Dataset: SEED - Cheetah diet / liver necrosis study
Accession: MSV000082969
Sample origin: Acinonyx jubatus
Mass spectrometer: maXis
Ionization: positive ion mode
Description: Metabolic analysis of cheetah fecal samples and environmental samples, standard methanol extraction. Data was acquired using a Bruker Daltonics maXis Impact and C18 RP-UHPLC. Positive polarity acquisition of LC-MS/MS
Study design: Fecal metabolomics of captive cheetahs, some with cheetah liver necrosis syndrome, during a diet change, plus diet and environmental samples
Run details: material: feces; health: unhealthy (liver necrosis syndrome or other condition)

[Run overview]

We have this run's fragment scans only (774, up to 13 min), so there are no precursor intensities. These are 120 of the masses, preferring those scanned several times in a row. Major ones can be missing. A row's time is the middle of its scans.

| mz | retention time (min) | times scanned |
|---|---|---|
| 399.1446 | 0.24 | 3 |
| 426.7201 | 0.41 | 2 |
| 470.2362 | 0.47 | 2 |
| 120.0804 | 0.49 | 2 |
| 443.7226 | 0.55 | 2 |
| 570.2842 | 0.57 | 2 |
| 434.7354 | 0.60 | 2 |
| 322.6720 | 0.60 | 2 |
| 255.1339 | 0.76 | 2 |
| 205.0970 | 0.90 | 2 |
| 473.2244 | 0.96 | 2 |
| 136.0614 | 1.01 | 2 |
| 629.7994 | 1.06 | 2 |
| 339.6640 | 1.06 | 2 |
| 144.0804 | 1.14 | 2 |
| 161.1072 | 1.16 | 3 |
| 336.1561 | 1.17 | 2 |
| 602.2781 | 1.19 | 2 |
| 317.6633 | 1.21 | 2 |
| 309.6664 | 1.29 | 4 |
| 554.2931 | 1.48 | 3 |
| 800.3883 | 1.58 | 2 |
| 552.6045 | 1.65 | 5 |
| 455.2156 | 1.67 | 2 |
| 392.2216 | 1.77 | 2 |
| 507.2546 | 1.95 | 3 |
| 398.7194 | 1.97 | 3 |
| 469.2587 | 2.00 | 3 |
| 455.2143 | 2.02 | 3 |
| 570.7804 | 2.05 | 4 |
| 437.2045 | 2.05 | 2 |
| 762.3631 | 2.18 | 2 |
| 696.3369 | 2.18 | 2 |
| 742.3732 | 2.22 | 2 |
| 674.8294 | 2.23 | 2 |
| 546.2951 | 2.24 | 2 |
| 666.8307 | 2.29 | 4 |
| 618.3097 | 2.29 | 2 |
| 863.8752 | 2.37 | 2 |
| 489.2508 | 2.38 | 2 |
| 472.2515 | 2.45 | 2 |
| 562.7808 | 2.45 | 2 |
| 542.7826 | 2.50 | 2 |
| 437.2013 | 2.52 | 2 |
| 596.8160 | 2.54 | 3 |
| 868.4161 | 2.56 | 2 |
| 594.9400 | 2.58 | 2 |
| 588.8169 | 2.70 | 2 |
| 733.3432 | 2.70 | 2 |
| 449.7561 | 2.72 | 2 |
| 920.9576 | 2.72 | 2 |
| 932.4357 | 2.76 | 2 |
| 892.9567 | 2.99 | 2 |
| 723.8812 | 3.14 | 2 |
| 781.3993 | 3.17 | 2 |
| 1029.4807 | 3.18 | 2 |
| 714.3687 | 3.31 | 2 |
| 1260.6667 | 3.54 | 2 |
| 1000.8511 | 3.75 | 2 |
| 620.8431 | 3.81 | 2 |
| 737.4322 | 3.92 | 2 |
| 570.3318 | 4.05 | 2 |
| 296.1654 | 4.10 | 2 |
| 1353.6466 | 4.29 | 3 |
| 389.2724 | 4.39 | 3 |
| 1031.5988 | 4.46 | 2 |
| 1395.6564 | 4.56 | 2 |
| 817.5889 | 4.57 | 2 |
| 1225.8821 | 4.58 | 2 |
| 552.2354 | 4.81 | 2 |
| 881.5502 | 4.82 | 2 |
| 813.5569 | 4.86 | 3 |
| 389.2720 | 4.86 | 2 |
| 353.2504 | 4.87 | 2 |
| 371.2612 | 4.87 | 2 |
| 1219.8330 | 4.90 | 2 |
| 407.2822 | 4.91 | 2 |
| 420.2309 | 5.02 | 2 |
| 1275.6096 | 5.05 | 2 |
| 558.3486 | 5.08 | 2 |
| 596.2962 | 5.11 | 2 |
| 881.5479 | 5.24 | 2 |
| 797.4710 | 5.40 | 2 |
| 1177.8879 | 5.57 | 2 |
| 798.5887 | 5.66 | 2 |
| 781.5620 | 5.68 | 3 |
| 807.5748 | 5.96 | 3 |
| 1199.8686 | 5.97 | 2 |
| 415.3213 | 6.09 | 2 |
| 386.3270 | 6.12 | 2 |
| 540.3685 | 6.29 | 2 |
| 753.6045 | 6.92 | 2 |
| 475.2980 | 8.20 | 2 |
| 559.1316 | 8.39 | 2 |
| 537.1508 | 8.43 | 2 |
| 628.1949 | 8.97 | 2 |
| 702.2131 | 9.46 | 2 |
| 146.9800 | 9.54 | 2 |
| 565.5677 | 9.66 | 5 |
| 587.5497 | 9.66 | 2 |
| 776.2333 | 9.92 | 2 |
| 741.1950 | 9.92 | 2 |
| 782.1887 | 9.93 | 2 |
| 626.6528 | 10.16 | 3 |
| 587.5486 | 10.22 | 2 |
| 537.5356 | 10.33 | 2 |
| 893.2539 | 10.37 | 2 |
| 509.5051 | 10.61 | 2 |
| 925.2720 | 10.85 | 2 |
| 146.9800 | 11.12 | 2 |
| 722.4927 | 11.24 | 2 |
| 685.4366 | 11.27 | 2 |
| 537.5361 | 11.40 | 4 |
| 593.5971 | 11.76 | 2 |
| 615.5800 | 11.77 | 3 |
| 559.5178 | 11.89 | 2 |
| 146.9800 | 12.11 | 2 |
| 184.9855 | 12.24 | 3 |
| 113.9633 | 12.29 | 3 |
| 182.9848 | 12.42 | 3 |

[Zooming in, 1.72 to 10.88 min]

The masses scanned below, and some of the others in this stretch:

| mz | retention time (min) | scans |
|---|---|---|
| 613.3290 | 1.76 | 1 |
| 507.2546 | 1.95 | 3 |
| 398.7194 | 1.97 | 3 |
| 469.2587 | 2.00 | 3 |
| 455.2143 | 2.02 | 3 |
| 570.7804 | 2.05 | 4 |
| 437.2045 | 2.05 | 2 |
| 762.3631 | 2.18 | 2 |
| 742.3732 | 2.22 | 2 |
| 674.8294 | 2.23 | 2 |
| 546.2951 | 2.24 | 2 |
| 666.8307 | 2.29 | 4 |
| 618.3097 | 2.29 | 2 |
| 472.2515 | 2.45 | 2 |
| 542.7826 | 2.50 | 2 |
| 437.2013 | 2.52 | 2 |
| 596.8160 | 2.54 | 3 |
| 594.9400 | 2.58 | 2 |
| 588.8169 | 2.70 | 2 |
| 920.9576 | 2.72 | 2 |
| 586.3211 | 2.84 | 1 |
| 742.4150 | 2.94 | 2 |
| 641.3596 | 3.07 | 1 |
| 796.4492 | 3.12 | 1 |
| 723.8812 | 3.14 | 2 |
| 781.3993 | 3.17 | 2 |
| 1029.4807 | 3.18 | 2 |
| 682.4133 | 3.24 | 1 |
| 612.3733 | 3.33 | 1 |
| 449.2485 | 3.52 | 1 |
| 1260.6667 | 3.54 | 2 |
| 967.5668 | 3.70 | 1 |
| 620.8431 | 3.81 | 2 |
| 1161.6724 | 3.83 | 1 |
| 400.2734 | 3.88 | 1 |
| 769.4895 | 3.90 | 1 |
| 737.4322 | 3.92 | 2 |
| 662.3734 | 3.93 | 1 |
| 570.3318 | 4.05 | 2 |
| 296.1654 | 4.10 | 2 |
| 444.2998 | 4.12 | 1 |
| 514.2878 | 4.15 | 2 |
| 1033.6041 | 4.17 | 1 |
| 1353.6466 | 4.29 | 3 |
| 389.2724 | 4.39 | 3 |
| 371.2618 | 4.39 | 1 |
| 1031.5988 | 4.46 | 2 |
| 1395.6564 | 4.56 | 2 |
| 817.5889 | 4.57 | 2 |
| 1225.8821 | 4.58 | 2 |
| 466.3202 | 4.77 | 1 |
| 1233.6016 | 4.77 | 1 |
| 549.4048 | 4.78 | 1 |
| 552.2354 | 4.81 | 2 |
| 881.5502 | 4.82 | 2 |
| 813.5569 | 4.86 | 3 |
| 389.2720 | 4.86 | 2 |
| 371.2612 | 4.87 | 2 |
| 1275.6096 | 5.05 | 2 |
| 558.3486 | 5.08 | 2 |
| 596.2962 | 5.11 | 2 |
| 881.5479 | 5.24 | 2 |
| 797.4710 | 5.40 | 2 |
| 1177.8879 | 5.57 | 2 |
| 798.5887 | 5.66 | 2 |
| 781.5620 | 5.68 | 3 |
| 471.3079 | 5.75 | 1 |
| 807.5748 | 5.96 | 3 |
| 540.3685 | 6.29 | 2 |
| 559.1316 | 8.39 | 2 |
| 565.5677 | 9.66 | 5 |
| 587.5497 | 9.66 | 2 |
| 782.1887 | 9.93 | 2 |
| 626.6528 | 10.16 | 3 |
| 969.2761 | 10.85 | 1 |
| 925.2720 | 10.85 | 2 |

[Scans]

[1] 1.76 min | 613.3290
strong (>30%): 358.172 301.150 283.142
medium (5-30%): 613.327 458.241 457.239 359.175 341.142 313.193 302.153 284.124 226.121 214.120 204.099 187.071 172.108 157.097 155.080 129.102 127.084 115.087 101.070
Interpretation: Peaks explained: 157.097 C7H13N2O2+, 115.087 C5H11N2O+, 101.070 C4H9N2O+. C26H45N8O9+; most likely C26H44N8O9 as [M+H]+. No structure assigned. (p = 0.80)

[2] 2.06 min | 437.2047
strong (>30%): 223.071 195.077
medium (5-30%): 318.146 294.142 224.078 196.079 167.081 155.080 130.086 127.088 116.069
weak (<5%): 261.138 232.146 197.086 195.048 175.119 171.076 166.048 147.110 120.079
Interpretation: Fragment formulas: 224.078 C7H14NO7+, 223.071 C10H11N2O4+, 195.077 C9H11N2O3+. Best ion formula, uncertain: C20H29N4O7+. (p = 0.58)

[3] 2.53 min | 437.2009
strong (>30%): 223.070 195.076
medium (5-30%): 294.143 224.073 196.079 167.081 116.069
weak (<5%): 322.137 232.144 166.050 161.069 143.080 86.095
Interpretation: Fragment formulas: 223.070 C10H11N2O4+, 195.076 C9H11N2O3+, 167.081 C8H11N2O2+. Best ion formula, uncertain: C20H29N4O7+. (p = 0.58)

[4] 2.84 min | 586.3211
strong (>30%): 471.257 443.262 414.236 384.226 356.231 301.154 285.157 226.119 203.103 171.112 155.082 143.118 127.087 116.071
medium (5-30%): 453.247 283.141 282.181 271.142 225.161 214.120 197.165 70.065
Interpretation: Best ion formula, uncertain: C25H44N7O9+. This scan alone may not settle the call. (p = 0.74)

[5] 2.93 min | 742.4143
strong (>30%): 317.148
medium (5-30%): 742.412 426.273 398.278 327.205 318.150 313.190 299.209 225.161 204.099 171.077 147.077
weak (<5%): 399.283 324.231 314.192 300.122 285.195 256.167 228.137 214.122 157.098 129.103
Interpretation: Fragments: 225.161 C12H21N2O2+, 171.077 C7H11N2O3+, 147.077 C5H11N2O3+. Best ion formula, uncertain: C32H56N9O11+. (p = 0.78)

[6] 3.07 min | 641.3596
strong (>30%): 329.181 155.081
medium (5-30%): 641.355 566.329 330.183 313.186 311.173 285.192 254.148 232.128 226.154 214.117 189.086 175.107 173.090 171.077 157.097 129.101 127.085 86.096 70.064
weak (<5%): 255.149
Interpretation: Assigned ions: 566.329 C26H44N7O7+, 171.077 C7H11N2O3+, 157.097 C7H13N2O2+, 129.101 C6H13N2O+, 86.096 C5H12N+, 70.064 C4H8N+. Tentatively CC(C)C(NC(=O)CN)C(=O)NCC(=O)NC(C(=O)N1CCCC1C(=O)NCC(=O)NC(C(=O)NCC(=O)O)C(C)C)C(C)C or a related isomer (C28H48N8O9, [M+H]+). (p = 0.58)

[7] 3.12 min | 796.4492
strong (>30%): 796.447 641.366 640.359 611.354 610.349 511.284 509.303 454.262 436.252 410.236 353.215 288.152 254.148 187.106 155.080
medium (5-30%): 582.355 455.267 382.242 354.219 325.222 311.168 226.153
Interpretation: Best ion formula, uncertain: C36H62N9O11+. (p = 0.65)

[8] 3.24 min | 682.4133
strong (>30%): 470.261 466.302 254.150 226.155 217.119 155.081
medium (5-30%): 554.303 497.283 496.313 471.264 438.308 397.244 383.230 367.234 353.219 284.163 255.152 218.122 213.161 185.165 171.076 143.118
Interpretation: Peaks explained: 254.150 C12H20N3O3+, 226.155 C11H20N3O2+, 171.076 C7H11N2O3+. Best ion formula, uncertain: C32H56N7O9+. (p = 0.58)

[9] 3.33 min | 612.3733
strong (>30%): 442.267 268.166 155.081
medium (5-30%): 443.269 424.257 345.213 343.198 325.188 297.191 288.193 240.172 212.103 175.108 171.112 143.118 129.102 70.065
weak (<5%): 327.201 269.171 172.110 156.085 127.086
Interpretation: Best ion formula, uncertain: C28H50N7O8+. Another ion of the same compound would help confirm this. (p = 0.55)

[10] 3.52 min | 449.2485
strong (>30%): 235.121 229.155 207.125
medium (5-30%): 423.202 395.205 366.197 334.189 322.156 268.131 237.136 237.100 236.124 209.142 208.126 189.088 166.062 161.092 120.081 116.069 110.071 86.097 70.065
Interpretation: Probably not a sample metabolite as such: magnesium adduct ion, MgC17H37N4O8+. (p = 0.81)

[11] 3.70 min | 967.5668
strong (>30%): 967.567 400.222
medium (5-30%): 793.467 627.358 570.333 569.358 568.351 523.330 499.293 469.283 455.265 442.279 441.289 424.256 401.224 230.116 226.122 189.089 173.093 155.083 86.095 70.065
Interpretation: Peaks explained: 226.122 C15H16NO+, 173.093 C7H13N2O3+, 70.065 C4H8N+. Best ion formula, uncertain: C53H75N8O9+. (p = 0.52)

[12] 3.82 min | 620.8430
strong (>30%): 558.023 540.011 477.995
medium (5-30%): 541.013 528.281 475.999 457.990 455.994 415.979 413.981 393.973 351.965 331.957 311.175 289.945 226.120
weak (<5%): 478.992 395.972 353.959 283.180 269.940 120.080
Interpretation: Reads as inorganic or metal-containing ion. (p = 0.80)

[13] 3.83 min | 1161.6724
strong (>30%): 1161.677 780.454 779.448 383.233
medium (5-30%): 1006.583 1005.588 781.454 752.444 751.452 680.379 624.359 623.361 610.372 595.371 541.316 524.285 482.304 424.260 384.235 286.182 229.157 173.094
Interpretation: Best ion formula, uncertain: C54H94N10NaO16+. Another ion of the same compound would help confirm this. (p = 0.66)

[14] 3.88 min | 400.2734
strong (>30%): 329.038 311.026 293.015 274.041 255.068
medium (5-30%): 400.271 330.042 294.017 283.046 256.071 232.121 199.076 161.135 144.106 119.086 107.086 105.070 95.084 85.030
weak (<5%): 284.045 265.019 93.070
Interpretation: Best ion formula, uncertain: C21H38NO6+. This scan alone may not settle the call. Some main peaks are unassigned, so the spectrum may be mixed.

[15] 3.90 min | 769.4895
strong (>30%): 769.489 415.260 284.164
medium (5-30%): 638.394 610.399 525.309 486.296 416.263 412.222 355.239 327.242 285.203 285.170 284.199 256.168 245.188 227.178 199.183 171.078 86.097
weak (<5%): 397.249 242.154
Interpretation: Fragment formulas: 199.183 C11H23N2O+, 171.078 C7H11N2O3+. C36H65N8O10+; most likely C36H64N8O10 as [M+H]+. No structure assigned. (p = 0.78)

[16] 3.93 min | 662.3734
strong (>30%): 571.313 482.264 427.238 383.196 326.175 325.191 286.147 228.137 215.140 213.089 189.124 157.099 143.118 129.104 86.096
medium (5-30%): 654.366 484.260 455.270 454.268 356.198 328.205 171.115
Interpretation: Best ion formula, uncertain: C31H53N5NaO9+. Another ion of the same compound would help confirm this. (p = 0.59)

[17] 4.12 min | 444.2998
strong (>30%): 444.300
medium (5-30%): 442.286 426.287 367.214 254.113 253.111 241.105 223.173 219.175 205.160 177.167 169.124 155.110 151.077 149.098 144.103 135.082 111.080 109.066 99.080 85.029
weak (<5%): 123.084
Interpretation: Best ion formula, uncertain: C23H42NO7+. This scan alone may not settle the call. (p = 0.72)

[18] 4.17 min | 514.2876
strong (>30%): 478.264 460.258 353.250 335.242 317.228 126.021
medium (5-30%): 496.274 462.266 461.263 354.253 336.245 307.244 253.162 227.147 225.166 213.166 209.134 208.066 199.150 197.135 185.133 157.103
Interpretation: Fragment formulas: 496.274 C26H42NO6S+, 478.264 C26H40NO5S+, 208.066 C7H14NO4S+, 126.021 C2H8NO3S+. [M+H]+ of C26H43NO7S; best candidate, uncertain: 7-oxo-taurodeoxycholate, CC(CCC(=O)NCCS(=O)(=O)O)C1CCC2C3C(=O)CC4CC(O)CCC4(C)C3CC(O)C12C. (p = 0.69). Likely class: Steroids and steroid derivatives.
Structure candidates for C26H43NO7S [M+H]+, most likely first:
7-oxo-taurodeoxycholate, CC(CCC(=O)NCCS(=O)(=O)O)C1CCC2C3C(=O)CC4CC(O)CCC4(C)C3CC(O)C12C: 69%
not listed: 31%

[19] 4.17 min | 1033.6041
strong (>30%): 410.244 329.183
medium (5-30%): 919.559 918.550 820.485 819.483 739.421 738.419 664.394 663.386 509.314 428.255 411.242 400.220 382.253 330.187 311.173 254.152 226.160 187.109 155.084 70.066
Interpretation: Best ion formula, uncertain: C52H91N2O14S2+. What was isolated is the M+2 isotope of that ion. (p = 0.53)

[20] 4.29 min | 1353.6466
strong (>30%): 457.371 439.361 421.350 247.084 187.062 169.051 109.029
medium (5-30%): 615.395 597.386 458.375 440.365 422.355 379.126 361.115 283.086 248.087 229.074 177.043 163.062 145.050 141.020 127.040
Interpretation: Assigned product ions: 457.371 C30H49O3+, 439.361 C30H47O2+, 247.084 C10H15O7+, 187.062 C8H11O5+, 169.051 C8H9O4+, 109.029 C6H5O2+. C63H101O31+; most likely C63H100O31 as [M+H]+. No structure assigned. (p = 0.89).
Structure candidates for C63H100O31 [M+H]+, most likely first:
CC(=O)OCC1OC(OC2C(O)COC(OC3C(O)C(C)(C)CC4C5=CCC6C7(C)CCC(OC8OC(C(=O)O)C(O)C(O)C8OC8OC(CO)C(O)C(O)C8OC8OC(CO)C(O)C(O)C8O)C(C)(CO)C7CCC6(C)C5(C)CCC43C)C2O)C(O)C(O)C1OC(C)=O (in silico): 7%
CC(=O)OCC1OC(OC2C(O)COC(OC3C(O)C(C)(C)CC4C5=CCC6C7(C)CCC(OC8OC(C(=O)O)C(O)C(O)C8OC8OC(CO)C(O)C(O)C8OC8OC(CO)C(O)C(O)C8O)C(C)(CO)C7CCC6(C)C5(C)CCC43C)C2O)C(O)C(OC(C)=O)C1O (in silico): 5%
not listed: 88%

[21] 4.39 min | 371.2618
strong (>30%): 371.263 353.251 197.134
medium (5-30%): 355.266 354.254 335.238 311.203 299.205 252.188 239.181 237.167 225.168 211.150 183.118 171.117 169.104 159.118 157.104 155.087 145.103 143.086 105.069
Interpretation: Peaks explained: 353.251 C24H33O2+, 311.203 C21H27O2+, 211.150 C16H19+, 197.134 C15H17+, 183.118 C14H15+, 159.118 C12H15+. C24H35O3+; most likely C24H38O5 as [M+H-2H2O]+. No structure assigned. (p = 0.75).
Structure candidates for C24H38O5 [M+H-2H2O]+, most likely first:
CC(CCC(=O)O)C1CCC2C3C(=CC(O)C12C)C1(C)CCC(O)CC1CC3O: 12%
CC(CCC(=O)O)C1CCC2C3C(=O)C(O)C4CC(O)CCC4(C)C3CCC12C: 10%
CC(CCC(=O)O)C1CCC2C3C(O)C=C4CC(O)CCC4(C)C3C(O)CC12C: 3%
not listed: 75%

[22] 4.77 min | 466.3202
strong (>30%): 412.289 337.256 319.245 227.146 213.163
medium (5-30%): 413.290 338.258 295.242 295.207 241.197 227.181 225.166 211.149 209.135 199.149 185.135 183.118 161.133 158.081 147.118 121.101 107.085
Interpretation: [M+H]+ of C26H43NO6, probably glycocholic acid, CC(CCC(=O)NCC(=O)O)C1CCC2C3C(O)CC4CC(O)CCC4(C)C3CC(O)C12C. (p = 0.78). Likely class: Steroids and steroid derivatives. This scan alone may not settle the call.
Structure candidates for C26H43NO6 [M+H]+, most likely first:
glycocholic acid, CC(CCC(=O)NCC(=O)O)C1CCC2C3C(O)CC4CC(O)CCC4(C)C3CC(O)C12C: 78%
not listed: 22%

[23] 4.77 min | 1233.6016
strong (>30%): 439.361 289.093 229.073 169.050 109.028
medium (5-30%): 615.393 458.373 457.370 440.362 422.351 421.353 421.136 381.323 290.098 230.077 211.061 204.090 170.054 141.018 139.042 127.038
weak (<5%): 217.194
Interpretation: Peaks explained: 457.370 C30H49O3+, 439.361 C30H47O2+, 289.093 C12H17O8+, 229.073 C10H13O6+, 169.050 C8H9O4+, 109.028 C6H5O2+. C59H93O27+; most likely C59H92O27 as [M+H]+. No structure assigned. (p = 0.90).
Structure candidates for C59H92O27 [M+H]+, most likely first:
CC(=O)OCC1OC(OC2C(O)COC(OC3C(O)C(C)(C)CC4C5=CCC6C7(C)CCC(OC8OC(C(=O)O)C(O)C(O)C8OC8OC(CO)C(O)C(O)C8O)C(C)(CO)C7CCC6(C)C5(C)CCC43C)C2O)C(O)C(OC(C)=O)C1OC(C)=O (in silico): 12%
CC(=O)OCC1OC(OC2C(O)COC(OC3C(O)C(C)(C)CC4C5=CCC6C7(C)CCC(OC8OC(C(=O)O)C(O)C(O)C8OC8OC(CO)C(O)C(O)C8O)C(C)(CO)C7CCC6(C)C5(C)CCC43C)C2O)C(OC(C)=O)C(OC(C)=O)C1O (in silico): 5%
not listed: 83%

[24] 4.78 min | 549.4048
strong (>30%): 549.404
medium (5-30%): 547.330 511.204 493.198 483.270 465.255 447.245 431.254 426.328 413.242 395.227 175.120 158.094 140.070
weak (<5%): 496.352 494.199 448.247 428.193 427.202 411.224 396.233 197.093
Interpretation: Best ion formula, uncertain: C30H53N4O5+. This scan alone may not settle the call.

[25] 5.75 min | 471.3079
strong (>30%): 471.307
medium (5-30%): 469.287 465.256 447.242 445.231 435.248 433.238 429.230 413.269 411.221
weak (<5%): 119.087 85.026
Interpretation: Composition C27H44NaO5+; not identified further. Another ion of the same compound would help confirm this.

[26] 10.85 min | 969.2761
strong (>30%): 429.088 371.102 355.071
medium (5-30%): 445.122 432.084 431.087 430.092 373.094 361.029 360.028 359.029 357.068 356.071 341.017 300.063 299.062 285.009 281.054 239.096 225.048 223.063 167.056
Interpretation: Reads as siloxane background ion. (p = 0.95)

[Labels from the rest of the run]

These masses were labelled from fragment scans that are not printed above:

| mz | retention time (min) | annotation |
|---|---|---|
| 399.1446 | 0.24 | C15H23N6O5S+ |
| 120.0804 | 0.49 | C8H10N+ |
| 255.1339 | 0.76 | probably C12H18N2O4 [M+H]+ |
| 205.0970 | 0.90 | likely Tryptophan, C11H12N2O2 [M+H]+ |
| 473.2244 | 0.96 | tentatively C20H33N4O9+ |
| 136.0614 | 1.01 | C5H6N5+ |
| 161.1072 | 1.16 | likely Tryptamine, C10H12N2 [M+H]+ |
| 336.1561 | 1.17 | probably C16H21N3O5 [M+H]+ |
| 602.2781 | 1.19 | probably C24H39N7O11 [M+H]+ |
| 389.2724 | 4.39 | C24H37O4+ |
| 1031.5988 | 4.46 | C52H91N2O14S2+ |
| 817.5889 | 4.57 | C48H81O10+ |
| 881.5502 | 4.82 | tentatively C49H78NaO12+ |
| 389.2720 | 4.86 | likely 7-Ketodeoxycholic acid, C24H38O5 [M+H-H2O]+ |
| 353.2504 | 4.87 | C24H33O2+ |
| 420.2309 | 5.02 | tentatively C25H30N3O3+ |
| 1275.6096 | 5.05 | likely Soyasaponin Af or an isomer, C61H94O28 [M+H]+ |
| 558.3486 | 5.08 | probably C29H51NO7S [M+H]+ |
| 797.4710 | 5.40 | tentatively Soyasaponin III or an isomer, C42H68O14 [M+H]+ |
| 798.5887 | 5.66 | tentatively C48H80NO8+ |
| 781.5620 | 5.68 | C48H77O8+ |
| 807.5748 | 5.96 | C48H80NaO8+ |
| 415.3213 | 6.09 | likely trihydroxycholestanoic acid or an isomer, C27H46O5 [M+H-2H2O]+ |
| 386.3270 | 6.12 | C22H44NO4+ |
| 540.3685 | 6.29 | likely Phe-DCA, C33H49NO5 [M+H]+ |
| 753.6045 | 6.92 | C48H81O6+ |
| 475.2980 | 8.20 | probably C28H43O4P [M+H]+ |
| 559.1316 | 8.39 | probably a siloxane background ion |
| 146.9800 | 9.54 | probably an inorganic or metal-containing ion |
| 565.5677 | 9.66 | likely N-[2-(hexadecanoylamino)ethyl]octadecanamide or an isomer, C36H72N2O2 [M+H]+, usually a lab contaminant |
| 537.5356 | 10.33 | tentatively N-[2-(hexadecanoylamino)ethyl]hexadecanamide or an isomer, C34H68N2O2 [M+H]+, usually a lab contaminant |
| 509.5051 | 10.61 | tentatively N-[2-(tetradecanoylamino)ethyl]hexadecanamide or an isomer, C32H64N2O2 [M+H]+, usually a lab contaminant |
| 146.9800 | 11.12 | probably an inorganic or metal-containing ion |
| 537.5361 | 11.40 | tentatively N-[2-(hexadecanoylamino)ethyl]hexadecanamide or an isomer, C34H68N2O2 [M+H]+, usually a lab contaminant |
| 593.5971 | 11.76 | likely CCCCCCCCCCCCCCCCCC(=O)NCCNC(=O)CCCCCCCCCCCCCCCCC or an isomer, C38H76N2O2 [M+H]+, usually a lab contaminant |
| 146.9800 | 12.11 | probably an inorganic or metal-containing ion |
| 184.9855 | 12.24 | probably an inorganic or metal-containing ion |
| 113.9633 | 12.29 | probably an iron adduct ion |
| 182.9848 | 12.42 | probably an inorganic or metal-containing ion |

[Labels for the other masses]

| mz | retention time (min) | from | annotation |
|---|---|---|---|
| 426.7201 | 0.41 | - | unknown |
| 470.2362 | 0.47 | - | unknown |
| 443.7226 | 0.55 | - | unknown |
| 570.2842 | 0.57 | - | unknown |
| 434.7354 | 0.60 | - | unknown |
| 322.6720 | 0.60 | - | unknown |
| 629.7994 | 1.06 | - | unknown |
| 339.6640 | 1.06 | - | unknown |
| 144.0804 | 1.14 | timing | probably [M+H-NH3]+ of the molecule that gives 161.1072 (likely Tryptamine) |
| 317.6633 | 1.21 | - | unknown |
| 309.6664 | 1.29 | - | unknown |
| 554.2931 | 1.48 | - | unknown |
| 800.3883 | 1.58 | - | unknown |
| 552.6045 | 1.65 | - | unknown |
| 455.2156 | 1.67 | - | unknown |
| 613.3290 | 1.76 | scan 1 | probably C26H44N8O9 [M+H]+ |
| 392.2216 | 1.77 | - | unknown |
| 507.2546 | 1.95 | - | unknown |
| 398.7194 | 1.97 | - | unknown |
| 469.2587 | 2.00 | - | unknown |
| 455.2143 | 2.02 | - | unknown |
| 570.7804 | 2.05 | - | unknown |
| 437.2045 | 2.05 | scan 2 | tentatively C20H29N4O7+ |
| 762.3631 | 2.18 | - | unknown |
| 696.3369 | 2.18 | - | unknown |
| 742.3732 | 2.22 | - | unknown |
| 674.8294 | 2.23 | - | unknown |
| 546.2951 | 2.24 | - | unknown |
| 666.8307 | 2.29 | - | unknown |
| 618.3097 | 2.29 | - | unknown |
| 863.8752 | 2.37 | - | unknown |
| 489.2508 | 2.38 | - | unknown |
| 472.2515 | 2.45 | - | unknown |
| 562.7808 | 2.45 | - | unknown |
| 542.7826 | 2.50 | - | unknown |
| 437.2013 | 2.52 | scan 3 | tentatively C20H29N4O7+ |
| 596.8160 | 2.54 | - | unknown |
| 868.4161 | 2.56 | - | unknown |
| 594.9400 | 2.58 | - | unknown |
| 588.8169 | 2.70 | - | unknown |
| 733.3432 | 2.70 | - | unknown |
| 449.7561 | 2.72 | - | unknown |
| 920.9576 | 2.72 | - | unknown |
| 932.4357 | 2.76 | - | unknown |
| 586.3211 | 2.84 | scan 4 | tentatively C25H44N7O9+ |
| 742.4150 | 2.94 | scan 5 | tentatively C32H56N9O11+ |
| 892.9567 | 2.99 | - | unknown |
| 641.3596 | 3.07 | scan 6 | tentatively CC(C)C(NC(=O)CN)C(=O)NCC(=O)NC(C(=O)N1CCCC1C(=O)NCC(=O)NC(C(=O)NCC(=O)O)C(C)C)C(C)C or an isomer, C28H48N8O9 [M+H]+ |
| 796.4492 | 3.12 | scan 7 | tentatively C36H62N9O11+ |
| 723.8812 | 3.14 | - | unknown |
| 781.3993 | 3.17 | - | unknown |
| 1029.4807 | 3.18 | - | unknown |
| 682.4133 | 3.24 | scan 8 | tentatively C32H56N7O9+ |
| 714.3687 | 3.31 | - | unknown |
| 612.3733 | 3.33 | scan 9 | tentatively C28H50N7O8+ |
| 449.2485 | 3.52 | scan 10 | probably a magnesium adduct ion |
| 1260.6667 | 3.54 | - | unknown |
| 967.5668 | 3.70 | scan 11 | tentatively C53H75N8O9+ |
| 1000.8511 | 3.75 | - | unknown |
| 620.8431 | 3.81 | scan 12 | probably an inorganic or metal-containing ion |
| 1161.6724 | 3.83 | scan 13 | tentatively C54H94N10NaO16+ |
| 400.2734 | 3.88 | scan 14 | tentatively C21H38NO6+ (the spectrum may be mixed) |
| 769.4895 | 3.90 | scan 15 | probably C36H64N8O10 [M+H]+ |
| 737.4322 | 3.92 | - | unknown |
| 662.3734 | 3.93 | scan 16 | tentatively C31H53N5NaO9+ |
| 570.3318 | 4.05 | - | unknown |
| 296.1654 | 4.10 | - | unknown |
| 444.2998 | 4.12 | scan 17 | tentatively C23H42NO7+ |
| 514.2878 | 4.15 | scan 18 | tentatively 7-oxo-taurodeoxycholate, C26H43NO7S [M+H]+ |
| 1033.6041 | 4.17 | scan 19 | perhaps an isotope peak of C52H91N2O14S2+ |
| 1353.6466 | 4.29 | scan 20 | probably C63H100O31 [M+H]+ |
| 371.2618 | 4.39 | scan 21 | probably C24H38O5 [M+H-2H2O]+ |
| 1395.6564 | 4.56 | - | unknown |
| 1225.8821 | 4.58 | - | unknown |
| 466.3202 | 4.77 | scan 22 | likely glycocholic acid, C26H43NO6 [M+H]+ |
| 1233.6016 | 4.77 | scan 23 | probably C59H92O27 [M+H]+ |
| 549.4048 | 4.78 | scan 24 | tentatively C30H53N4O5+ |
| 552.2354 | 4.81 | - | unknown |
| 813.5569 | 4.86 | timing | probably [2M+H]+ of the molecule that gives 389.2720 (likely 7-Ketodeoxycholic acid) |
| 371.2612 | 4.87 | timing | probably [M+H-2H2O]+ of the molecule that gives 389.2720 (likely 7-Ketodeoxycholic acid) |
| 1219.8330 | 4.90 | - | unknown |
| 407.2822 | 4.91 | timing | probably [M+H]+ of the molecule that gives 389.2720 (likely 7-Ketodeoxycholic acid) |
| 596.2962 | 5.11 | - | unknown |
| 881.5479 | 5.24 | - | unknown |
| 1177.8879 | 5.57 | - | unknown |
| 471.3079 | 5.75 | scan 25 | probably C27H44NaO5+ |
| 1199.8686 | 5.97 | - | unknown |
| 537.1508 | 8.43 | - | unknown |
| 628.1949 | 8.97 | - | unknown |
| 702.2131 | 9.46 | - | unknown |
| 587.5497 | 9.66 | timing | probably [M+Na]+ of the molecule that gives 565.5677 (likely N-[2-(hexadecanoylamino)ethyl]octadecanamide or an isomer), usually a lab contaminant |
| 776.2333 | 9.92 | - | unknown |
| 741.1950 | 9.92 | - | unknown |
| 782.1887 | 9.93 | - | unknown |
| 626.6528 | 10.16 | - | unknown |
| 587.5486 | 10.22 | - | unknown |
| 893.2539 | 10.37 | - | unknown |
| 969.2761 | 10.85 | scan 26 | probably a siloxane background ion |
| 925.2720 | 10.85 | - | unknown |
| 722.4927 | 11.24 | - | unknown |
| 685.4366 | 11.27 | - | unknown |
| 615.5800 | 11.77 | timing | probably [M+Na]+ of the molecule that gives 593.5971 (C38H76N2O2), usually a lab contaminant |
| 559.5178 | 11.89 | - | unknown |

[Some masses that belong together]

- At 1.16 min, 2 masses probably come from one molecule, likely Tryptamine (C10H12N2): 161.1072 [M+H]+ and 144.0804 [M+H-NH3]+.
- At 4.86 min, 4 masses probably come from one molecule, likely 7-Ketodeoxycholic acid (C24H38O5): 389.2720 [M+H-H2O]+, 407.2822 [M+H]+, 371.2612 [M+H-2H2O]+ and 813.5569 [2M+H]+.
- At 9.66 min, 2 masses probably come from one molecule, likely N-[2-(hexadecanoylamino)ethyl]octadecanamide or an isomer (C36H72N2O2), usually a lab contaminant: 565.5677 [M+H]+ and 587.5497 [M+Na]+.
- At 11.76 min, 2 masses probably come from one molecule, likely CCCCCCCCCCCCCCCCCC(=O)NCCNC(=O)CCCCCCCCCCCCCCCCC or an isomer (C38H76N2O2), usually a lab contaminant: 593.5971 [M+H]+ and 615.5800 [M+Na]+.